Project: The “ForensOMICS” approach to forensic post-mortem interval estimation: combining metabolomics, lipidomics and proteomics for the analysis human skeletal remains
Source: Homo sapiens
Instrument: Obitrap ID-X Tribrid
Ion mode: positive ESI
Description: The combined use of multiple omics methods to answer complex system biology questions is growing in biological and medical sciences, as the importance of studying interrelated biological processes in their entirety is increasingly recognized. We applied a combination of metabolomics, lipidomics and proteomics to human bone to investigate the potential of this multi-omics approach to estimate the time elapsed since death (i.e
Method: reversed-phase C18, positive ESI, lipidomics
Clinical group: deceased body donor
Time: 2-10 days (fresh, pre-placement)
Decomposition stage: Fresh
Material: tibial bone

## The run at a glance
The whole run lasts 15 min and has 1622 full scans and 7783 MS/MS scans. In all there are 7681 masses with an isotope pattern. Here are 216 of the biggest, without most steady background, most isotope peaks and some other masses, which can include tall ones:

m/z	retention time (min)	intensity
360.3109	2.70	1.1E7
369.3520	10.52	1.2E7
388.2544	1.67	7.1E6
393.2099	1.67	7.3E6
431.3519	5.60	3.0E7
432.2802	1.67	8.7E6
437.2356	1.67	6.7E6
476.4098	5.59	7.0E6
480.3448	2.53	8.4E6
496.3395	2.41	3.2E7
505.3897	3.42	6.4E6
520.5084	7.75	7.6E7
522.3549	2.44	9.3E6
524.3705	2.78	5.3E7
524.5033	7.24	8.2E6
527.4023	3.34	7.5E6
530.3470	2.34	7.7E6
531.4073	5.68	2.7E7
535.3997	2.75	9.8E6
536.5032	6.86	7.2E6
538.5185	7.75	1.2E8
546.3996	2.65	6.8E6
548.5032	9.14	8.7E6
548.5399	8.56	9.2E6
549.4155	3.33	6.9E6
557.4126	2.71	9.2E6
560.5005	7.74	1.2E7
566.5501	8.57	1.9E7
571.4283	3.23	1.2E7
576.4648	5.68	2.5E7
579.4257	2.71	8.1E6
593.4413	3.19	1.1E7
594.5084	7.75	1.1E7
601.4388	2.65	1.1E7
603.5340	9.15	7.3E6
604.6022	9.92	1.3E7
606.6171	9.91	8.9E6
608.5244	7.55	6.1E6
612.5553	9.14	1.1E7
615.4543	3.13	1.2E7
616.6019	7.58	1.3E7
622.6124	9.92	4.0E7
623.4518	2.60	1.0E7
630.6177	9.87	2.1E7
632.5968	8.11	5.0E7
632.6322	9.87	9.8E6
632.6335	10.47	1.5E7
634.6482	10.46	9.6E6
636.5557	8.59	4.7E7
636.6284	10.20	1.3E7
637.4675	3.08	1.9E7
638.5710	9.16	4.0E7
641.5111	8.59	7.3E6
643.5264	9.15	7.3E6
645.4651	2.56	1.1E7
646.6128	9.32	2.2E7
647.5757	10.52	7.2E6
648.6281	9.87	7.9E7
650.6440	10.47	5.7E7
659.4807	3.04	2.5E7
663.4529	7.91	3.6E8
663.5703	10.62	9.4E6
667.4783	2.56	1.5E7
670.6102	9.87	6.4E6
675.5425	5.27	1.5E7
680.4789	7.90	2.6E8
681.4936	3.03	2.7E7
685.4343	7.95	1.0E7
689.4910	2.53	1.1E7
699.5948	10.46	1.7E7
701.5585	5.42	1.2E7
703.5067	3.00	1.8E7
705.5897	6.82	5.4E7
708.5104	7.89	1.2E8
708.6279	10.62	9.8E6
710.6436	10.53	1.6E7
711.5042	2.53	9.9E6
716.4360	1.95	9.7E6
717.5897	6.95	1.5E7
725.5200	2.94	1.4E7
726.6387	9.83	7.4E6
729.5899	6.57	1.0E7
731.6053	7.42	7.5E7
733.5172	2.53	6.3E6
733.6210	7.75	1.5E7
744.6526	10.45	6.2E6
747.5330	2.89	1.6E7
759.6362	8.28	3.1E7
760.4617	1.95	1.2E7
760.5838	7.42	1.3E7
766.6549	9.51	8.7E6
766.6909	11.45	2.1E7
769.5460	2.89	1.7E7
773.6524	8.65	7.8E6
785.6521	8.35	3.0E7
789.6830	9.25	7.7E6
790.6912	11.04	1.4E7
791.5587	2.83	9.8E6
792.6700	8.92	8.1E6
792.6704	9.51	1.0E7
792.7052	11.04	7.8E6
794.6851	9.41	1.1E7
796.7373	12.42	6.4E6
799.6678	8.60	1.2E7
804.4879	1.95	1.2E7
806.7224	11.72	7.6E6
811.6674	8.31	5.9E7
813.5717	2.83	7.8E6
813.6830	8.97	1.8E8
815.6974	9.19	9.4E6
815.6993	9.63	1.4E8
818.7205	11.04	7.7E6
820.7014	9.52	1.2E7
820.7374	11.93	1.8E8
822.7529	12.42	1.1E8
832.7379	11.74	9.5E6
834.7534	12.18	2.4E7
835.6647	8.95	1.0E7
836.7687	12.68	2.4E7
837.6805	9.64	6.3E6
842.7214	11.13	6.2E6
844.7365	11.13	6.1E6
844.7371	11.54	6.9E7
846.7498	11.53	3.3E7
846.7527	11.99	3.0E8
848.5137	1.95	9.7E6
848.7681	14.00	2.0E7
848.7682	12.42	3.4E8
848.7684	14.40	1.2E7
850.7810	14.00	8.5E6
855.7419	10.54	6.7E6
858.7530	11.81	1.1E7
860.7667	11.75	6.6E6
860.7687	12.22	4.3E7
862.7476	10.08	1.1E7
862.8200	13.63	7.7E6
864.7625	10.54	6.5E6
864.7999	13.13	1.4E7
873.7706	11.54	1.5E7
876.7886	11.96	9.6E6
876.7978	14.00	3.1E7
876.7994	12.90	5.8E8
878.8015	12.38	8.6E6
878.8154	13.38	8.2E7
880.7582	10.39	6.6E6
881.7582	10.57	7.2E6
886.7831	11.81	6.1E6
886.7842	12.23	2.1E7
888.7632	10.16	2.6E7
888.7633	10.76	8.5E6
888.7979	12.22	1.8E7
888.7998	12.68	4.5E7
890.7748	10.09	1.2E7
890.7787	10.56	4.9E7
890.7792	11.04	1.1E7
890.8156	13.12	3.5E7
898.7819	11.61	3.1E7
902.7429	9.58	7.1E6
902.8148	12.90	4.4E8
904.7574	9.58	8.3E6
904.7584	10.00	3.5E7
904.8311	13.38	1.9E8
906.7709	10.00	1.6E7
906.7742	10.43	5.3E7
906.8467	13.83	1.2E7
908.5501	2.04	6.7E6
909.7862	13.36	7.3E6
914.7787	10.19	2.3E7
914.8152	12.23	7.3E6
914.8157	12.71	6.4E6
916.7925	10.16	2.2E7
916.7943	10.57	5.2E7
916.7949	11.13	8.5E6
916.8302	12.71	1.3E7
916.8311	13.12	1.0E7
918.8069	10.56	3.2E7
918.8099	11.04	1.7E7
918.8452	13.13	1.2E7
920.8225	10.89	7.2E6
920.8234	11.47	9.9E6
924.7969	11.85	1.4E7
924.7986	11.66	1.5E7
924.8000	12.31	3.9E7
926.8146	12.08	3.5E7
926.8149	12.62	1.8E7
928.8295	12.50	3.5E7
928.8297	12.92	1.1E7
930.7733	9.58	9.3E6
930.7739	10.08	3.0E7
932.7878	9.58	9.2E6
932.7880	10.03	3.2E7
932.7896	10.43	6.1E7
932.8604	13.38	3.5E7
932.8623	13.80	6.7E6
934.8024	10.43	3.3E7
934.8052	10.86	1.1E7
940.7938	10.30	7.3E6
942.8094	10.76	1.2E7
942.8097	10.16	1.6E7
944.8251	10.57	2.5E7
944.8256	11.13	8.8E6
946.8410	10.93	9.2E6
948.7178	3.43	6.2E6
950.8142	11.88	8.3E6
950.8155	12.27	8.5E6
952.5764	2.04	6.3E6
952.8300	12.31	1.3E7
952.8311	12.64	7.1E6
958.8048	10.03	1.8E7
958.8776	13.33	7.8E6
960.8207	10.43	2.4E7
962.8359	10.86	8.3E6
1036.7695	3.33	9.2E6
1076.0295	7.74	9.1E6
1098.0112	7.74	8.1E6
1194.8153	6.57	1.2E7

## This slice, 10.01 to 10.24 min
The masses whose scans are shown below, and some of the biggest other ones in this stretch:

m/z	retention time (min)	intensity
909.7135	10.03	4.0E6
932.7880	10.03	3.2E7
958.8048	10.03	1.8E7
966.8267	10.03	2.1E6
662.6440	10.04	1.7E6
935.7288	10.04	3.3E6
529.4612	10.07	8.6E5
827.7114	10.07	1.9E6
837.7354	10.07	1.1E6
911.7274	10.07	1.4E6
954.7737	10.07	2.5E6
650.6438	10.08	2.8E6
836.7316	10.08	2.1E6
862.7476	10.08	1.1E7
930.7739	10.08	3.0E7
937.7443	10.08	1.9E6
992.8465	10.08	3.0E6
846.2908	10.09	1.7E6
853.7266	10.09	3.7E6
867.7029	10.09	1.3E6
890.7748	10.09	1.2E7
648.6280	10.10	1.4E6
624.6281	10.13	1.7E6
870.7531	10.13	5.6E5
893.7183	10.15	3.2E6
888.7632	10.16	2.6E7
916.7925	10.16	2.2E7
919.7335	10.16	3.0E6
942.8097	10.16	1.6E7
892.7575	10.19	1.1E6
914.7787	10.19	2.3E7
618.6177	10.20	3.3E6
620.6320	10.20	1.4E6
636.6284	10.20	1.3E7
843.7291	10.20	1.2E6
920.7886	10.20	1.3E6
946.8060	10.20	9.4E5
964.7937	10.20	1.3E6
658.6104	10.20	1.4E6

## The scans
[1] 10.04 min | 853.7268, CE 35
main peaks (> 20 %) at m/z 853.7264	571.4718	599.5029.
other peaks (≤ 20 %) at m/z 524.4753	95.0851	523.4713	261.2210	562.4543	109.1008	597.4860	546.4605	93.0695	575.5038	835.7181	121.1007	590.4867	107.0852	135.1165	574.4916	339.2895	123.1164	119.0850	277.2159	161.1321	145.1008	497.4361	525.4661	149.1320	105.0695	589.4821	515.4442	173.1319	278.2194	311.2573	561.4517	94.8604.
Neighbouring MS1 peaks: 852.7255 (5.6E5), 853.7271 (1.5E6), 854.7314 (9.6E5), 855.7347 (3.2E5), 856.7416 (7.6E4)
Best ion formula, uncertain: C55H97O6+.
Fragment ions: 93.0695: C7H9+ | 95.0851: C7H11+ | 105.0695: C8H9+ | 107.0852: C8H11+ | 109.1008: C8H13+ | 119.0850: C9H11+ | 121.1007: C9H13+ | 123.1164: C9H15+ | 135.1165: C10H15+ | 145.1008: C11H13+ | 149.1320: C11H17+ | 161.1321: C12H17+ | 173.1319: C13H17+ | 261.2210: C18H29O+ | 277.2159: C18H29O2+ | 311.2573: C19H35O3+ | 339.2895: C21H39O3+ | 515.4442: C34H59O3+ | 523.4713: C33H63O4+ | 525.4661: C36H61O2+ | 546.4605: C35H62O4+• | 561.4517: C35H61O5+ | 571.4718: C37H63O4+ | 574.4916: C37H66O4+• | 575.5038: C37H67O4+ | 589.4821: C37H65O5+ | 590.4867: C37H66O5+• | 597.4860: C39H65O4+ | 599.5029: C39H67O4+ | 835.7181: C55H95O5+ loss of H2O | 853.7264: precursor

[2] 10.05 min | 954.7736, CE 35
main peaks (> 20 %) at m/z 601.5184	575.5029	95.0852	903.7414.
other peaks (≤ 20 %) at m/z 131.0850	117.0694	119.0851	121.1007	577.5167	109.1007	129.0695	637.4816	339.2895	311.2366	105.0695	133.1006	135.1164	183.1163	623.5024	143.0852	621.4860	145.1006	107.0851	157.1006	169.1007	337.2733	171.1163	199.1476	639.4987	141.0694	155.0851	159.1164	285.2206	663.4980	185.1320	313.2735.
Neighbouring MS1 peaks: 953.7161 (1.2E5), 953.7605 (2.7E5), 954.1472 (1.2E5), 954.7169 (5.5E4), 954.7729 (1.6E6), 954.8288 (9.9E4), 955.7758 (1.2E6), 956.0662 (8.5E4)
Composition C57H105NNaO8+; not identified further. Another ion of the same compound would help confirm this.
Fragment ions: 95.0852: C7H11+ | 105.0695: C8H9+ | 107.0851: C8H11+ | 109.1007: C8H13+ | 117.0694: C9H9+ | 119.0851: C9H11+ | 121.1007: C9H13+ | 129.0695: C10H9+ | 131.0850: C10H11+ | 135.1164: C10H15+ | 141.0694: C11H9+ | 143.0852: C11H11+ | 145.1006: C11H13+ | 155.0851: C12H11+ | 157.1006: C12H13+ | 159.1164: C12H15+ | 169.1007: C13H13+ | 171.1163: C13H15+ | 183.1163: C14H15+ | 185.1320: C14H17+ | 199.1476: C15H19+ | 285.2206: C20H29O+ | 311.2366: C22H31O+ | 313.2735: C19H37O3+ | 337.2733: C21H37O3+ | 339.2895: C21H39O3+ | 575.5029: C37H67O4+ | 601.5184: C39H69O4+

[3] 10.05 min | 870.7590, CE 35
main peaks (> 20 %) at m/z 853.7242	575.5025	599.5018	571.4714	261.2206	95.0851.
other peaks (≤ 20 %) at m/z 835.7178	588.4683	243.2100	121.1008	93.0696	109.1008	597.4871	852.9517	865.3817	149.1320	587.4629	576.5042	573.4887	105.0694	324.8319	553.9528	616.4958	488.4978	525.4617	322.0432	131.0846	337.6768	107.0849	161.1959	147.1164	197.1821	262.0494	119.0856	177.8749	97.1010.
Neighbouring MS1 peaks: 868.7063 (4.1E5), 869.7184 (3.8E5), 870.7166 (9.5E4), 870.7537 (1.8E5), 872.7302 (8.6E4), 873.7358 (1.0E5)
By mass alone: 149.1320 C11H17+, 147.1164 C11H15+, 131.0846 C10H11+, 121.1008 C9H13+, 119.0856 C9H11+, 109.1008 C8H13+, 107.0849 C8H11+, 105.0694 C8H9+, 97.1010 C7H13+, 95.0851 C7H11+, 93.0696 C7H9+.

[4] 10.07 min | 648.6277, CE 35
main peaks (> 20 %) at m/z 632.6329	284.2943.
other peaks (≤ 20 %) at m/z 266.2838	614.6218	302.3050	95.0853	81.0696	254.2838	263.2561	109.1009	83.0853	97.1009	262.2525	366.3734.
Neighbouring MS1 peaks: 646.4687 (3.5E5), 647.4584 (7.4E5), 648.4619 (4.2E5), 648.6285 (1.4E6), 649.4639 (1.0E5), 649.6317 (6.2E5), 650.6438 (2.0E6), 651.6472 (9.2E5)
Composition C42H82NO3+; not identified further.

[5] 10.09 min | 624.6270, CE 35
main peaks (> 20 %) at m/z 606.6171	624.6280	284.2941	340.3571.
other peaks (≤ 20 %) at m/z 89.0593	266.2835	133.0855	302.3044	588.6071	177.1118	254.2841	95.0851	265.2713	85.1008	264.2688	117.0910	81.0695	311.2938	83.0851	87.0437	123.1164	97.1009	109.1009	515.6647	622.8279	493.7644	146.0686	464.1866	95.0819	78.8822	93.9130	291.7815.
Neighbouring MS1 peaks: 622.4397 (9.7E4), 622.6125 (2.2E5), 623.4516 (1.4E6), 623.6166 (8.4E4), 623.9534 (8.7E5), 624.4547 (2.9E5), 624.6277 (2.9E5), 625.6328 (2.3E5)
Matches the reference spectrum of Cer 40:0;O2: C40H81NO3, ion [M+H]+. Class: ceramide.
Fragment ions: 95.0851: C7H11+ | 97.1009: C7H13+ | 109.1009: C8H13+ | 123.1164: C9H15+ | 254.2841: C17H36N+ | 266.2835: C18H36N+ | 284.2941: C18H38NO+ | 302.3044: C18H40NO2+ | 340.3571: C22H46NO+ | 588.6071: C40H78NO+ loss of 2 H2O | 606.6171: C40H80NO2+ loss of H2O | 624.6280: precursor

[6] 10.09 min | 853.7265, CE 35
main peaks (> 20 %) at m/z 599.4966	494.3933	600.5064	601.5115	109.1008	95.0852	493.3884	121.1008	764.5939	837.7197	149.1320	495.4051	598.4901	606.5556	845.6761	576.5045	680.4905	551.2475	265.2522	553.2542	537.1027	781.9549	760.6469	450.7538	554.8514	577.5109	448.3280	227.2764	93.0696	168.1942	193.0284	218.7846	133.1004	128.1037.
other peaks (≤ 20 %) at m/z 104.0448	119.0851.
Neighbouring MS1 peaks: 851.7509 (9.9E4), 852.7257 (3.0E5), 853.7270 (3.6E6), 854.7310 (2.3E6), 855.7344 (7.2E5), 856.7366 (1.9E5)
Best ion formula, uncertain: C55H97O6+. Much of the strong signal is not assigned to this ion.

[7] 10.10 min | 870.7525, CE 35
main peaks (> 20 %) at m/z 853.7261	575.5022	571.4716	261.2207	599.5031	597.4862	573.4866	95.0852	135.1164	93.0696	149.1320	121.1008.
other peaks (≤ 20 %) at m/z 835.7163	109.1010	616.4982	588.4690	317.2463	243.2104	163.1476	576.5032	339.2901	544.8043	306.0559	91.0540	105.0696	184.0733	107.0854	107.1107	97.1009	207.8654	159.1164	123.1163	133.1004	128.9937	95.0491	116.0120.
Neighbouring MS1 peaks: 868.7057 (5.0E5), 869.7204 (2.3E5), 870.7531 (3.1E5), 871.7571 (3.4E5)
[M+NH4]+ of TG 52:5, C55H96O6 (rule-based lipid annotation).
Fragment ions: 91.0540: C7H7+ | 93.0696: C7H9+ | 95.0491: C6H7O+ | 95.0852: C7H11+ | 97.1009: C7H13+ | 105.0696: C8H9+ | 107.0854: C8H11+ | 109.1010: C8H13+ | 121.1008: C9H13+ | 123.1163: C9H15+ | 135.1164: C10H15+ | 149.1320: C11H17+ | 159.1164: C12H15+ | 163.1476: C12H19+ | 243.2104: C18H27+ | 261.2207: C18H29O+ | 317.2463: C21H33O2+ | 339.2901: C24H37N+• | 571.4716: C37H63O4+ | 573.4866: C37H65O4+ | 575.5022: C37H67O4+ | 597.4862: C39H65O4+ | 599.5031: C39H67O4+ | 835.7163: C55H95O5+ loss of H2O + NH3 | 853.7261: C55H97O6+ loss of NH3

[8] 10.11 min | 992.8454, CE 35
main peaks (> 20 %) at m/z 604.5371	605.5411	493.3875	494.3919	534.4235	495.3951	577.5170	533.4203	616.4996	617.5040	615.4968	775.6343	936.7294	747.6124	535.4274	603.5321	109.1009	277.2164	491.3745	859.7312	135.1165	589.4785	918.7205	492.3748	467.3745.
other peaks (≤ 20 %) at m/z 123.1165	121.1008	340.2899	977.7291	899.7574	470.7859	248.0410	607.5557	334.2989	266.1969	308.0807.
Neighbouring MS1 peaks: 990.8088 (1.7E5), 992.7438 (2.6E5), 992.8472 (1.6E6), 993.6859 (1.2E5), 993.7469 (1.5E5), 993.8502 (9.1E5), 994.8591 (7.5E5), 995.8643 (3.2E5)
By mass alone: 135.1165 C10H15+, 123.1165 C9H15+, 121.1008 C9H13+, 109.1009 C8H13+.

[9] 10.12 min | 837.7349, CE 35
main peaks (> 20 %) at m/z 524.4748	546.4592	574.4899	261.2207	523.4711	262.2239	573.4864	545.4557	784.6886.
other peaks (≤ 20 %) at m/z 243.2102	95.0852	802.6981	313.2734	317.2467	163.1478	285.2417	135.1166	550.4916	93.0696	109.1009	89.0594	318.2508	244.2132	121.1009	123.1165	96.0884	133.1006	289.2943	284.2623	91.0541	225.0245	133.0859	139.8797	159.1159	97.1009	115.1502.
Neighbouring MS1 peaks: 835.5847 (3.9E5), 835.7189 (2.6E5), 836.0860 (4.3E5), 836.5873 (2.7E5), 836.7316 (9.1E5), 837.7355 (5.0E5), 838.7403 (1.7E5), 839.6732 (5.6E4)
Mass differences fit H2O + NH3 to 802.6981. By mass alone: 163.1478 C12H19+, 135.1166 C10H15+, 123.1165 C9H15+, 121.1009 C9H13+, 109.1009 C8H13+, 95.0852 C7H11+, 93.0696 C7H9+, 91.0541 C7H7+, 89.0594 C4H9O2+.

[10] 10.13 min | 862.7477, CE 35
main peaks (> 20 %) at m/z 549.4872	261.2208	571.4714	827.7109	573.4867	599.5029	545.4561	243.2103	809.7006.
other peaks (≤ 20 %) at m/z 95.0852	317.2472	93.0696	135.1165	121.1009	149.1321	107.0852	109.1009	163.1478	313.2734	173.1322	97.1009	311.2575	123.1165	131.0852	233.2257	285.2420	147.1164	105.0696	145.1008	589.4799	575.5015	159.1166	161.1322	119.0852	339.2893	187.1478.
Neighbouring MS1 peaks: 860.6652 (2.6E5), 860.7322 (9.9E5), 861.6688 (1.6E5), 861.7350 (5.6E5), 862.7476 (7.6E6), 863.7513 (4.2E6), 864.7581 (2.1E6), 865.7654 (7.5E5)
Likely formula C53H96O7 ([M+NH4]+, ion C53H100NO7+). Likely class: Glycerolipids.
Fragment ions: 93.0696: C7H9+ | 95.0852: C7H11+ | 97.1009: C7H13+ | 105.0696: C8H9+ | 107.0852: C8H11+ | 109.1009: C8H13+ | 119.0852: C9H11+ | 121.1009: C9H13+ | 123.1165: C9H15+ | 131.0852: C10H11+ | 135.1165: C10H15+ | 145.1008: C11H13+ | 147.1164: C11H15+ | 149.1321: C11H17+ | 159.1166: C12H15+ | 161.1322: C12H17+ | 163.1478: C12H19+ | 173.1322: C13H17+ | 233.2257: C17H29+ | 243.2103: C18H27+ | 261.2208: C18H29O+ | 285.2420: C17H33O3+ | 311.2575: C19H35O3+ | 313.2734: C19H37O3+ | 317.2472: C21H33O2+ | 339.2893: C21H39O3+ | 545.4561: C35H61O4+ | 549.4872: C35H65O4+ | 573.4867: C37H65O4+ | 575.5015: C37H67O4+ | 589.4799: C37H65O5+ | 809.7006: C53H93O5+ loss of 2 H2O + NH3 | 827.7109: C53H95O6+ loss of H2O + NH3

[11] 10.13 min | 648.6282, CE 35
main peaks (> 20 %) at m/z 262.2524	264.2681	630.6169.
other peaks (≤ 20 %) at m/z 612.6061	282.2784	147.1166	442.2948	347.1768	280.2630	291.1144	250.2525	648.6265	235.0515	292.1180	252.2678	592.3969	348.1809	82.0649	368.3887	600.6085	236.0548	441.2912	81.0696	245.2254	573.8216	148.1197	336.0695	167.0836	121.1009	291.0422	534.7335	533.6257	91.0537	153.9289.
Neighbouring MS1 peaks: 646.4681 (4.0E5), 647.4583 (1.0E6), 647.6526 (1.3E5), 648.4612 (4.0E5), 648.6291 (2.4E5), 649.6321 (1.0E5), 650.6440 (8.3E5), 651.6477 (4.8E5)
Tentatively the lipid Cer 42:2;O2 (C42H81NO3, [M+H]+). The spectrum may be mixed.
Fragment ions: 82.0649: C5H8N+ | 147.1166: C11H15+ | 250.2525: C17H32N+ | 252.2678: C17H34N+ | 262.2524: C18H32N+ | 264.2681: C18H34N+ | 280.2630: C18H34NO+ | 282.2784: C18H36NO+ | 368.3887: C24H50NO+ | 612.6061: C42H78NO+ loss of 2 H2O | 630.6169: C42H80NO2+ loss of H2O | 648.6265: precursor

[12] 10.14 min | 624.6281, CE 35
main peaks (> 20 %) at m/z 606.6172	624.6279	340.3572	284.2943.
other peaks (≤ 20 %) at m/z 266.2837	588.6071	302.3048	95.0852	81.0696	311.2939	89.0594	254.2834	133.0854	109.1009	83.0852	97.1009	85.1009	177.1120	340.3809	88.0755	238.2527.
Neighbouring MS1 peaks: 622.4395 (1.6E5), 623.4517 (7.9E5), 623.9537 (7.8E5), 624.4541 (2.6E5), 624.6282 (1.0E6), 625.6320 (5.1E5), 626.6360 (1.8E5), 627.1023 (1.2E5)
Cer 40:0;O2, C40H81NO3, [M+H]+ (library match). Belongs to ceramide.
Fragment ions: 95.0852: C7H11+ | 97.1009: C7H13+ | 109.1009: C8H13+ | 254.2834: C17H36N+ | 266.2837: C18H36N+ | 284.2943: C18H38NO+ | 302.3048: C18H40NO2+ | 340.3572: C22H46NO+ | 588.6071: C40H78NO+ loss of 2 H2O | 606.6172: C40H80NO2+ loss of H2O | 624.6279: precursor

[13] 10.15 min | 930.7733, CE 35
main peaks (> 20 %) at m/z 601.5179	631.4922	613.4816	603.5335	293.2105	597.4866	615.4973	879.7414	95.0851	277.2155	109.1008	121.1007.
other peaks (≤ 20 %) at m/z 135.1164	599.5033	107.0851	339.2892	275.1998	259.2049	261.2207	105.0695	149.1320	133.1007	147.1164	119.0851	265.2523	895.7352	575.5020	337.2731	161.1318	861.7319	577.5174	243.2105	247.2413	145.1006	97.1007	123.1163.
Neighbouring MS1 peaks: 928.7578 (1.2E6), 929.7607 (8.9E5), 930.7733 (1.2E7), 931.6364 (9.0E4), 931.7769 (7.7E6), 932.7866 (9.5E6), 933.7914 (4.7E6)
Best ion formula, uncertain: C57H104NO8+.
Fragment ions: 95.0851: C7H11+ | 97.1007: C7H13+ | 105.0695: C8H9+ | 107.0851: C8H11+ | 109.1008: C8H13+ | 119.0851: C9H11+ | 121.1007: C9H13+ | 123.1163: C9H15+ | 135.1164: C10H15+ | 145.1006: C11H13+ | 147.1164: C11H15+ | 149.1320: C11H17+ | 161.1318: C12H17+ | 243.2105: C18H27+ | 247.2413: C18H31+ | 259.2049: C18H27O+ | 261.2207: C18H29O+ | 265.2523: C18H33O+ | 275.1998: C18H27O2+ | 277.2155: C18H29O2+ | 293.2105: C18H29O3+ | 337.2731: C21H37O3+ | 339.2892: C21H39O3+ | 575.5020: C37H67O4+ | 577.5174: C37H69O4+ | 597.4866: C39H65O4+ | 599.5033: C39H67O4+ | 601.5179: C39H69O4+ | 603.5335: C39H71O4+ | 613.4816: C39H65O5+ | 615.4973: C39H67O5+ | 631.4922: C39H67O6+ | 895.7352: C57H99O7+ loss of H2O + NH3

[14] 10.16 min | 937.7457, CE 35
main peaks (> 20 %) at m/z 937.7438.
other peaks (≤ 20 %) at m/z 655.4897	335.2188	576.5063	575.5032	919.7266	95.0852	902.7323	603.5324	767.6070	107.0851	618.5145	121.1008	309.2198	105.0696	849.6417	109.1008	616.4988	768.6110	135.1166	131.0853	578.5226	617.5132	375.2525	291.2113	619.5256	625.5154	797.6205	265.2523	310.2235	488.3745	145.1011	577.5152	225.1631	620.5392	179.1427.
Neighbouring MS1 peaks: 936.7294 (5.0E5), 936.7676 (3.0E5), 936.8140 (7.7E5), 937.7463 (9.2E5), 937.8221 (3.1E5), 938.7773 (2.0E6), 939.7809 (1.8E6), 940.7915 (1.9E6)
Best ion formula, uncertain: C57H102NaO8+.
Fragment ions: 95.0852: C7H11+ | 105.0696: C8H9+ | 107.0851: C8H11+ | 109.1008: C8H13+ | 121.1008: C9H13+ | 131.0853: C10H11+ | 135.1166: C10H15+ | 145.1011: C11H13+ | 179.1427: C12H19O+ | 225.1631: C17H21+ | 265.2523: C18H33O+ | 309.2198: C22H29O+ | 335.2188: C18H32NaO4+ | 375.2525: C23H35O4+ | 575.5032: C37H67O4+ | 617.5132: C39H69O5+ | 937.7438: precursor

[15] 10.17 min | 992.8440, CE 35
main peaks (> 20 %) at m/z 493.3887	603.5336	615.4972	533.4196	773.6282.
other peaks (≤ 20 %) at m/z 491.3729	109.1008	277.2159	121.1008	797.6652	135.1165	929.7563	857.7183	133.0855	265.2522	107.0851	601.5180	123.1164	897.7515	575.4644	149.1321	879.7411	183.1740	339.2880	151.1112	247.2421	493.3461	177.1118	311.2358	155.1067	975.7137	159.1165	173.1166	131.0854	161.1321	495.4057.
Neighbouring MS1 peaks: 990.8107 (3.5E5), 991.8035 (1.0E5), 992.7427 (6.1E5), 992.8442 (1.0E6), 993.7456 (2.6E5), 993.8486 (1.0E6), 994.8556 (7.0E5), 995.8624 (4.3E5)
By mass alone: 135.1165 C10H15+, 123.1164 C9H15+, 121.1008 C9H13+, 109.1008 C8H13+, 107.0851 C8H11+.

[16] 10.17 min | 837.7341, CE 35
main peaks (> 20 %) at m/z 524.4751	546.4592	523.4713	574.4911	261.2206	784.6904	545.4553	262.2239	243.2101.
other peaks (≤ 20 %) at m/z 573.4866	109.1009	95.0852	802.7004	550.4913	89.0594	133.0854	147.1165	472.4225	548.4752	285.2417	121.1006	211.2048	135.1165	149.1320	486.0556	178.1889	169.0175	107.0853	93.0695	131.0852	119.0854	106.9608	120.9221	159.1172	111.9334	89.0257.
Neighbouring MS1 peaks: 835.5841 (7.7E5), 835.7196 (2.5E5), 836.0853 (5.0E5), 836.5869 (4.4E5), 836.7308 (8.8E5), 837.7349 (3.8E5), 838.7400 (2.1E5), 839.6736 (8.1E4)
Composition C51H98NO7+; not identified further. The selected precursor is its M+1 isotope peak.

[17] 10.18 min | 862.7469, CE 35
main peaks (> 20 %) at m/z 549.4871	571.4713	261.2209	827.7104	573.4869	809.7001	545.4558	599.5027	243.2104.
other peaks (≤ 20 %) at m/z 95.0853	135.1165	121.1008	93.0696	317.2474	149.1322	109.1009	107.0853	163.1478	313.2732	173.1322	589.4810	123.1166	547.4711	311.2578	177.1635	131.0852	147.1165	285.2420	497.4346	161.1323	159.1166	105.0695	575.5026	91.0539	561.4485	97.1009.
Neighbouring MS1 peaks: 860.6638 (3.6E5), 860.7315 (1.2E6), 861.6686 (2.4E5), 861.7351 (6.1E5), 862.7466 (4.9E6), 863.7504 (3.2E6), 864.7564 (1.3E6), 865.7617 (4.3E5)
Likely formula C53H96O7 ([M+NH4]+, ion C53H100NO7+). Likely class: Glycerolipids.
Fragment ions: 93.0696: C7H9+ | 95.0853: C7H11+ | 107.0853: C8H11+ | 109.1009: C8H13+ | 121.1008: C9H13+ | 123.1166: C9H15+ | 135.1165: C10H15+ | 149.1322: C11H17+ | 163.1478: C12H19+ | 173.1322: C13H17+ | 177.1635: C13H21+ | 243.2104: C18H27+ | 261.2209: C18H29O+ | 311.2578: C19H35O3+ | 313.2732: C19H37O3+ | 317.2474: C21H33O2+ | 545.4558: C35H61O4+ | 547.4711: C35H63O4+ | 549.4871: C35H65O4+ | 573.4869: C37H65O4+ | 589.4810: C37H65O5+ | 809.7001: C53H93O5+ loss of 2 H2O + NH3 | 827.7104: C53H95O6+ loss of H2O + NH3

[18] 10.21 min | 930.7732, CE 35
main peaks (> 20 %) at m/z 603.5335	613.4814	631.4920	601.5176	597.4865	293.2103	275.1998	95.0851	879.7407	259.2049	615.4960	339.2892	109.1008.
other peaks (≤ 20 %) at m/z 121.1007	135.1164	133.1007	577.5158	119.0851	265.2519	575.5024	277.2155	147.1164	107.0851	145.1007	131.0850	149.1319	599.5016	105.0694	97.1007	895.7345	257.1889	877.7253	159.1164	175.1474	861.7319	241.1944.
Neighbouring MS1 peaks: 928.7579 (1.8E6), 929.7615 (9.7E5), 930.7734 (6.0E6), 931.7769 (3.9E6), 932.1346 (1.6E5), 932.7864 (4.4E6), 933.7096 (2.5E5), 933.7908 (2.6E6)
Best ion formula, uncertain: C57H104NO8+.
Fragment ions: 95.0851: C7H11+ | 97.1007: C7H13+ | 105.0694: C8H9+ | 107.0851: C8H11+ | 109.1008: C8H13+ | 119.0851: C9H11+ | 121.1007: C9H13+ | 131.0850: C10H11+ | 135.1164: C10H15+ | 145.1007: C11H13+ | 147.1164: C11H15+ | 149.1319: C11H17+ | 159.1164: C12H15+ | 175.1474: C13H19+ | 241.1944: C18H25+ | 257.1889: C18H25O+ | 259.2049: C18H27O+ | 265.2519: C18H33O+ | 275.1998: C18H27O2+ | 277.2155: C18H29O2+ | 293.2103: C18H29O3+ | 339.2892: C21H39O3+ | 575.5024: C37H67O4+ | 577.5158: C37H69O4+ | 597.4865: C39H65O4+ | 599.5016: C39H67O4+ | 601.5176: C39H69O4+ | 603.5335: C39H71O4+ | 613.4814: C39H65O5+ | 615.4960: C39H67O5+ | 631.4920: C39H67O6+ | 877.7253: C57H97O6+ loss of 2 H2O + NH3 | 895.7345: C57H99O7+ loss of H2O + NH3

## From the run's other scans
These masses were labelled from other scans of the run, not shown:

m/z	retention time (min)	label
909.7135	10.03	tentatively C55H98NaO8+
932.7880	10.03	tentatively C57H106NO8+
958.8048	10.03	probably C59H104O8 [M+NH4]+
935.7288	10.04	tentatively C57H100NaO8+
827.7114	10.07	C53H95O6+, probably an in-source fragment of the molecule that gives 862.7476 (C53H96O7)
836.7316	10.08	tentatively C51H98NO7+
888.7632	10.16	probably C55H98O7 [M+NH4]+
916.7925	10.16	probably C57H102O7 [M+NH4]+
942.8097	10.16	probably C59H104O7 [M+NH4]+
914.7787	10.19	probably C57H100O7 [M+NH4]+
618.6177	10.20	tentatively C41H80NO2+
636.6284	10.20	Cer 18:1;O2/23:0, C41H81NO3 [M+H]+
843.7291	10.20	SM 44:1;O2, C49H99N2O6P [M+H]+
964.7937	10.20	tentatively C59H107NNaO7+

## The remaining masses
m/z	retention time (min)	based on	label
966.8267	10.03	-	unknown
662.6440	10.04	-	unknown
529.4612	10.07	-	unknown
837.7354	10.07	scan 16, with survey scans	probably an isotope peak of 836.7316
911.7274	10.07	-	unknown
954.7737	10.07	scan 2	probably C57H105NNaO8+
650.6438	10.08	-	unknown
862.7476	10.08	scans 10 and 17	probably C53H96O7 [M+NH4]+
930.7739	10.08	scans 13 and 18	tentatively C57H104NO8+
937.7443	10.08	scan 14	tentatively C57H102NaO8+
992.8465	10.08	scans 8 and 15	unknown
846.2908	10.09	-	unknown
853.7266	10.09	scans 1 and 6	tentatively C55H97O6+
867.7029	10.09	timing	probably [M+Na]+ of the molecule that gives 862.7476 (C53H96O7)
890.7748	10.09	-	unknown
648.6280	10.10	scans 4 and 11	tentatively Cer 42:2;O2, C42H81NO3 [M+H]+ (the spectrum may be mixed)
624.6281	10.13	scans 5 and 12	putatively Cer 40:0;O2, C40H81NO3 [M+H]+
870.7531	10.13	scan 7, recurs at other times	TG 52:5, C55H96O6 [M+NH4]+ (perhaps background, or a peak's tail)
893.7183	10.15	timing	probably [M+Na]+ of the molecule that gives 888.7632 (C55H98O7)
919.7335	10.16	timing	probably [M+Na]+ of the molecule that gives 914.7787 (C57H100O7)
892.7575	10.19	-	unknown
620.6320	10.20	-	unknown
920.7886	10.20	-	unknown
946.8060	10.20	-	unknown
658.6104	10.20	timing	probably [M+Na]+ of the molecule that gives 636.6284 (Cer 18:1;O2/23:0)

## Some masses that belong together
- At 10.08 min, 3 masses probably come from one molecule, C53H96O7: 862.7476 [M+NH4]+, 867.7029 [M+Na]+ and 827.7114 fragment.
- At 10.16 min, 2 masses probably come from one molecule, C55H98O7: 888.7632 [M+NH4]+ and 893.7183 [M+Na]+.
- At 10.19 min, 2 masses probably come from one molecule, C57H100O7: 914.7787 [M+NH4]+ and 919.7335 [M+Na]+.
- At 10.20 min, 2 masses probably come from one molecule, Cer 18:1;O2/23:0 (C41H81NO3): 636.6284 [M+H]+ and 658.6104 [M+Na]+.